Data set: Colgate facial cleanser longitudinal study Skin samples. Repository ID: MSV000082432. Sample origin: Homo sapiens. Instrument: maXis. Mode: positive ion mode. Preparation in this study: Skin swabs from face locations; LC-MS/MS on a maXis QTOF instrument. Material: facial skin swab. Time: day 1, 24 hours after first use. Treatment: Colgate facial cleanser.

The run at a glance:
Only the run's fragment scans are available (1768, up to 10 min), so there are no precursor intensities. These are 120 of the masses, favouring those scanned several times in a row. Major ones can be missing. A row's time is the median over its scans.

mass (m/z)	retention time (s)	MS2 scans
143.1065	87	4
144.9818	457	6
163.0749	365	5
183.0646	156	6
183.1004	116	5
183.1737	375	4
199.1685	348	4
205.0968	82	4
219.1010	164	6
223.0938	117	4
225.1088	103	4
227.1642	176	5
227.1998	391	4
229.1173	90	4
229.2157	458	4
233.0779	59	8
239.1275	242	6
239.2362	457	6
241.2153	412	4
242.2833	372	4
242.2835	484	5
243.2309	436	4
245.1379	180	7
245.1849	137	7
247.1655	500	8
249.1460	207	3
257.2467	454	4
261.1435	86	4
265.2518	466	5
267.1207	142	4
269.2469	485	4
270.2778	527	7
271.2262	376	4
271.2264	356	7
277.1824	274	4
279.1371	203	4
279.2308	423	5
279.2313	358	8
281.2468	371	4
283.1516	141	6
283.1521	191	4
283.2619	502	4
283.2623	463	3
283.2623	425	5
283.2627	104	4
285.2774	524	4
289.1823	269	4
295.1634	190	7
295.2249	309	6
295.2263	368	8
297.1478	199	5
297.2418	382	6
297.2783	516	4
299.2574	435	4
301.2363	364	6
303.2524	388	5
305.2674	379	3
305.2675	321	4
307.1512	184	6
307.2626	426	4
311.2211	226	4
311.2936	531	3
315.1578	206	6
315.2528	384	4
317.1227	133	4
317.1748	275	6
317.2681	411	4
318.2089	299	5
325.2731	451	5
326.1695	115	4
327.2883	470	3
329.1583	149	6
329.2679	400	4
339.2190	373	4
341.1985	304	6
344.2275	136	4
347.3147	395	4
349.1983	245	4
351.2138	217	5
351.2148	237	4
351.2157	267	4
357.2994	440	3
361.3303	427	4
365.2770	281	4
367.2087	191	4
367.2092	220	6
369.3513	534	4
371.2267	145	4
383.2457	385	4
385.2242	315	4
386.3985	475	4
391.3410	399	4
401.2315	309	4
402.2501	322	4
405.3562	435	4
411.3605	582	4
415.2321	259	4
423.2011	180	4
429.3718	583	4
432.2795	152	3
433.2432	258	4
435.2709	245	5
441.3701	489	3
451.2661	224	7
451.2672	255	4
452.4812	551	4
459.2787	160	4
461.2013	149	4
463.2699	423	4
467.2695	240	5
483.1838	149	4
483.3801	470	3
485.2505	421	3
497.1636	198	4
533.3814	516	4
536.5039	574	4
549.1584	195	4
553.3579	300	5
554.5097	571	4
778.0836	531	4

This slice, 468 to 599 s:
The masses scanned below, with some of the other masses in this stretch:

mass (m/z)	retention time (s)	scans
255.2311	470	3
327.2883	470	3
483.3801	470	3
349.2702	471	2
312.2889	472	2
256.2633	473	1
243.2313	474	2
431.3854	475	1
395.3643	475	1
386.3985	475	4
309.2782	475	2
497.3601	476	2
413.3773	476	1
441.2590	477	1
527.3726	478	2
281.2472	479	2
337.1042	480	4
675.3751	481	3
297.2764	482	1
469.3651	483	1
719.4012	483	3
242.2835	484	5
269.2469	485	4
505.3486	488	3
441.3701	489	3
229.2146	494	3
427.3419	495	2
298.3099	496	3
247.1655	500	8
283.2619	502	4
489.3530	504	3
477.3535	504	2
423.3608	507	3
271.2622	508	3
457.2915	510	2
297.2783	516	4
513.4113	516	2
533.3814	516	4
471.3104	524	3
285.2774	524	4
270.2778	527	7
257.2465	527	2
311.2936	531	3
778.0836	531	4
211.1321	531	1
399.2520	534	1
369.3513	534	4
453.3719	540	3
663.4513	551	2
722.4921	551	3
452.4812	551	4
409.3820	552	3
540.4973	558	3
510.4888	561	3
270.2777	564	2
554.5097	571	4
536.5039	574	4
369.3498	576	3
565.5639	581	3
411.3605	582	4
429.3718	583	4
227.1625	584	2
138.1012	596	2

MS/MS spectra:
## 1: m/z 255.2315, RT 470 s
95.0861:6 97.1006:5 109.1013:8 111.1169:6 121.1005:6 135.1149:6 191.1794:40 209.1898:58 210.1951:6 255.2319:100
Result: Ion formula C16H31O2+; adduct and structure open. May be an in-source fragment. Estimated probability 1.00.
Assigned peaks:
255.2319: C16H31O2+ (precursor)
209.1898: C14H25O+ loss of C2H6O
191.1794: C14H23+
121.1005: C9H13+
111.1169: C8H15+
109.1013: C8H13+
97.1006: C7H13+
95.0861: C7H11+

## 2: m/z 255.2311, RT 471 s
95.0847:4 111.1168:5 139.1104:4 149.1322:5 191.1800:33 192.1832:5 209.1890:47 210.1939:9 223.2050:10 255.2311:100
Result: Ion formula C16H31O2+; adduct and structure open. May be an in-source fragment. Estimated probability 1.00.
Assigned peaks:
255.2311: C16H31O2+ (precursor)
223.2050: C15H27O+ loss of CH4O
209.1890: C14H25O+ loss of C2H6O
191.1800: C14H23+
139.1104: C9H15O+
111.1168: C8H15+
95.0847: C7H11+

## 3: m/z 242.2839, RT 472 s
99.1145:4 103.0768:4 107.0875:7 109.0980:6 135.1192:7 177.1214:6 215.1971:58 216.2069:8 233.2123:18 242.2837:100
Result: Tentative composition C16H36N+.

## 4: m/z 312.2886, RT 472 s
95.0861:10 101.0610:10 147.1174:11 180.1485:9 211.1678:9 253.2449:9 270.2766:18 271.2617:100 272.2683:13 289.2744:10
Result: Ion formula C19H38NO2+; adduct and structure open. Estimated probability 0.95.
Assigned peaks:
271.2617: C17H35O2+ loss of C2H3N
270.2766: C17H36NO+ loss of C2H2O
211.1678: C13H23O2+
147.1174: C11H15+
95.0861: C7H11+

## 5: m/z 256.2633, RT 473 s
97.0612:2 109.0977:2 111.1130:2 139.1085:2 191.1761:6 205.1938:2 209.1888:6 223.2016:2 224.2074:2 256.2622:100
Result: Tentative composition C16H34NO+.

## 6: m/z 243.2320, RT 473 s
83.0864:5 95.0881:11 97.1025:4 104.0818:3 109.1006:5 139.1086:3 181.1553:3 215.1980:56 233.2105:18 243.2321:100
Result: Ion formula C15H31O2+; adduct and structure open. A better scan would help confirm this.

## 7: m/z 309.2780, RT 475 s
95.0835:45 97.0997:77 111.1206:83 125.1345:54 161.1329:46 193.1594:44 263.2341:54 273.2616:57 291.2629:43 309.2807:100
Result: Ion formula C20H37O2+; adduct and structure open. Some main peaks are unassigned, so the spectrum may be mixed.

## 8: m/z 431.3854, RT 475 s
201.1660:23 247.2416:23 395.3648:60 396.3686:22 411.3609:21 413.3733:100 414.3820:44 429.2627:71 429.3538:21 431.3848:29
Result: Tentative composition C29H51O2+.

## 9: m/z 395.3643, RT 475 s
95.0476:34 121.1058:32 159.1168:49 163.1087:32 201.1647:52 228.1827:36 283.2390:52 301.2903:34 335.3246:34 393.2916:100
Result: Fragments with one fitting formula: 159.1168 C12H15+. No confident formula. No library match.

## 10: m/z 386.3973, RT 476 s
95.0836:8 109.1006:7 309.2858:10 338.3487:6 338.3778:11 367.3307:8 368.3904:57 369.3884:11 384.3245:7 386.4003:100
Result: Tentative composition C24H52NO2+. Estimated probability 0.84.
Assigned peaks:
386.4003: C24H52NO2+ (precursor)
368.3904: C24H50NO+ loss of H2O
338.3778: C23H48N+ loss of CH4O2
109.1006: C8H13+

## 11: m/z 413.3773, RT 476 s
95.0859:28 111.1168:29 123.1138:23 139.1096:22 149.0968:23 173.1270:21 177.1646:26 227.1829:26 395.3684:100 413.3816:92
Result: Mass differences fit H2O to 395.3684. Ranked ion formulas (unconfirmed): C29H49O+ 0.88. Under C29H49O+: fragments: 395.3684 C29H47+, 177.1646 C13H21+, 149.0968 C10H13O+, 111.1168 C8H15+, 95.0859 C7H11+. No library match.

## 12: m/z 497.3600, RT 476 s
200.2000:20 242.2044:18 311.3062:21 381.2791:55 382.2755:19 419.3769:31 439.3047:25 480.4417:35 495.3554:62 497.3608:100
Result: Ion formula C30H50NaO4+; adduct and structure open. A better scan would help confirm this. Some main peaks are unassigned, so the spectrum may be mixed.

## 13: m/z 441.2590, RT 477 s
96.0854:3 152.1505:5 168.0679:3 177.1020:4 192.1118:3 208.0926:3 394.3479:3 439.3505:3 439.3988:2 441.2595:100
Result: Tentative composition C27H37O5+. A better scan would help confirm this.

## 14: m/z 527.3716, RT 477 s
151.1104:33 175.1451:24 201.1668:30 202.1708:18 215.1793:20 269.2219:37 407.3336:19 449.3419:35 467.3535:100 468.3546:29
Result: Tentative composition C33H51O5+.

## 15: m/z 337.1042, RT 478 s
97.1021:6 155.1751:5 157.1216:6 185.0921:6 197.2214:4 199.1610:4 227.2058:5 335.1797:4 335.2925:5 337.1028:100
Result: Tentative composition C18H18NaO5+. A better scan would help confirm this.

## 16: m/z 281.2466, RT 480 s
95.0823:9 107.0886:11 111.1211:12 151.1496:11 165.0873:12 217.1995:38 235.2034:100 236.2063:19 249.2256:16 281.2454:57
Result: Ion C18H33O2+, likely [M+H]+ of C18H32O2; structure open.

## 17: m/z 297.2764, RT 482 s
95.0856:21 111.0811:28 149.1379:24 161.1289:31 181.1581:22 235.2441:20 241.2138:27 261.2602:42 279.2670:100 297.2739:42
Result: Tentative composition C19H37O2+.

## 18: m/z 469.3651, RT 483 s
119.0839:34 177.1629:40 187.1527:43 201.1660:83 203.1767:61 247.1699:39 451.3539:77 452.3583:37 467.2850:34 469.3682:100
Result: Tentative composition C31H49O3+. Some main peaks are unassigned, so the spectrum may be mixed.

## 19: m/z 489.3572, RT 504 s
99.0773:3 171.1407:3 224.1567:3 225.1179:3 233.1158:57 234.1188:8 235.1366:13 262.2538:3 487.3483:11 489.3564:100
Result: Ion formula C30H49O5+; adduct and structure open. Estimated probability 0.93.
Assigned peaks:
489.3564: C30H49O5+ (precursor)
233.1158: C14H17O3+

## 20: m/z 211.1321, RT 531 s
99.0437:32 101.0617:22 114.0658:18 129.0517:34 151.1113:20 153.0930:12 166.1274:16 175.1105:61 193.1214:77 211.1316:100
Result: Ion C12H19O3+, likely [M+H]+ of C12H18O3; structure open. Estimated probability 0.84.
Possible structures for C12H18O3 [M+H]+ (probability):
3-(5-butyloxolan-2-ylidene)oxolan-2-one, CCCCC1CCC(=C2CCOC2=O)O1 0.14
Jasmonic acid, CCC=CCC1C(=O)CCC1CC(=O)O 0.04
not listed 0.82
Assigned peaks:
211.1316: C12H19O3+ (precursor)
193.1214: C12H17O2+ loss of H2O
175.1105: C12H15O+ loss of 2 H2O
151.1113: C10H15O+ loss of C2H4O2
99.0437: C5H7O2+

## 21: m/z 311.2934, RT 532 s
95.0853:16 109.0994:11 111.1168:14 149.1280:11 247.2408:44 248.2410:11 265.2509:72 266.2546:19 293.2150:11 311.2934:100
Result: Ion C20H39O2+, likely [M+H]+ of C20H38O2; structure open. Estimated probability 0.80.
Assigned peaks:
311.2934: C20H39O2+ (precursor)
265.2509: C18H33O+ loss of C2H6O
247.2408: C18H31+
111.1168: C8H15+
95.0853: C7H11+

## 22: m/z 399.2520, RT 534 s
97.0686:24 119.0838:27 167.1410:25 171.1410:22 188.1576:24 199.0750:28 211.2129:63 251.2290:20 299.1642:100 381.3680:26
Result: Tentative composition C18H40O7P+. A better scan would help confirm this.

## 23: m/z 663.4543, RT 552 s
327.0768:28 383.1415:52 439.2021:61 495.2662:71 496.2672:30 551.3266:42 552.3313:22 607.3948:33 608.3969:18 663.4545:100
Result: Tris(2,4-di-tert-butylphenyl)phosphate, C42H63O4P, [M+H]+, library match (level 2). SMILES CC(C)(C)c1ccc(OP(=O)(Oc2ccc(C(C)(C)C)cc2C(C)(C)C)Oc2ccc(C(C)(C)C)cc2C(C)(C)C)c(C(C)(C)C)c1 No standard was run, so an isomer is possible.
Assigned peaks:
663.4545: C42H64O4P+ (precursor)
607.3948: C38H56O4P+ loss of C4H8
551.3266: C34H48O4P+
495.2662: C30H40O4P+
439.2021: C26H32O4P+
383.1415: C22H24O4P+
327.0768: C18H16O4P+

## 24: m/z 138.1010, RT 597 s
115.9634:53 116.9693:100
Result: Tentative composition C7H12N3+. A better scan would help confirm this. Some main peaks are unassigned, so the spectrum may be mixed.

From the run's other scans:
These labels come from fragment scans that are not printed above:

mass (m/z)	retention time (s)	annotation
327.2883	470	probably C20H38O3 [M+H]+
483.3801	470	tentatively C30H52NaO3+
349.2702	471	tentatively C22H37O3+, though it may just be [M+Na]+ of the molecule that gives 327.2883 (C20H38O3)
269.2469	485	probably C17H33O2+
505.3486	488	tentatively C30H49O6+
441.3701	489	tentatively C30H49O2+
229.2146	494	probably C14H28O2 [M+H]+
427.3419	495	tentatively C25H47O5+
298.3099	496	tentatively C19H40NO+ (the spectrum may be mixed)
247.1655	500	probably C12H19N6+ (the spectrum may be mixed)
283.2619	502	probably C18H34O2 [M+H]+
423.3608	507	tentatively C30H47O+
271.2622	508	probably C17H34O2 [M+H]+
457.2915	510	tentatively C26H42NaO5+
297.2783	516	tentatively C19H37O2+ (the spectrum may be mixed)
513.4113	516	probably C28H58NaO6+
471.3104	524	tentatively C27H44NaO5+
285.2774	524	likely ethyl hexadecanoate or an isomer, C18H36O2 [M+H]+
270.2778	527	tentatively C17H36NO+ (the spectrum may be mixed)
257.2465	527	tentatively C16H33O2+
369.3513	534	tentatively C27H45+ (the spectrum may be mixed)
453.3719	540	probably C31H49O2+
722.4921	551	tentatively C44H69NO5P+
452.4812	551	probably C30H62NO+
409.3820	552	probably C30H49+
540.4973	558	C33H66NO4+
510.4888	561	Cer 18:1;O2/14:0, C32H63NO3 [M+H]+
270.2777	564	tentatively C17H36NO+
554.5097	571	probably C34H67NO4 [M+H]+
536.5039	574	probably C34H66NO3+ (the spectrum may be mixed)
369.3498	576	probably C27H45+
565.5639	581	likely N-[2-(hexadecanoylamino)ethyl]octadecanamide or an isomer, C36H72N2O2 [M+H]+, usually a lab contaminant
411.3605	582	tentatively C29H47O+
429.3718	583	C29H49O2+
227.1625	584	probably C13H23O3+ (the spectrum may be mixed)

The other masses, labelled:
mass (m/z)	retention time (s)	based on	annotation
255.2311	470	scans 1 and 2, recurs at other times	C16H31O2+ (perhaps background, or a peak's tail)
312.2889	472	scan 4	C19H38NO2+
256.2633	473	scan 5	tentatively C16H34NO+
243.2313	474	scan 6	probably C15H31O2+
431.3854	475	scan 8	tentatively C29H51O2+
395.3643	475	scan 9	unassigned
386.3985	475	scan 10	tentatively C24H52NO2+
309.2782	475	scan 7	probably C20H37O2+ (the spectrum may be mixed)
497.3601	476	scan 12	probably C30H50NaO4+ (the spectrum may be mixed)
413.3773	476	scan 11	unassigned
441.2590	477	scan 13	tentatively C27H37O5+
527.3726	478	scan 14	tentatively C33H51O5+
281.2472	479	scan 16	probably C18H32O2 [M+H]+
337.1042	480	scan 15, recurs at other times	tentatively C18H18NaO5+ (perhaps background, or a peak's tail)
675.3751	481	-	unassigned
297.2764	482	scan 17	tentatively C19H37O2+
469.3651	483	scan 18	tentatively C31H49O3+ (the spectrum may be mixed)
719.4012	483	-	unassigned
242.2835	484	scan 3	tentatively C16H36N+
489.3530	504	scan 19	C30H49O5+
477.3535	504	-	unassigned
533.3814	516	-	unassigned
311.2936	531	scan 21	probably C20H38O2 [M+H]+
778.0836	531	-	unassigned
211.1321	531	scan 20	probably C12H18O3 [M+H]+
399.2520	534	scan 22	tentatively C18H40O7P+
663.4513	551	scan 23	putatively Tris(2,4-di-tert-butylphenyl)phosphate, C42H63O4P [M+H]+, usually a lab contaminant
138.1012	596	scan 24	tentatively C7H12N3+ (the spectrum may be mixed)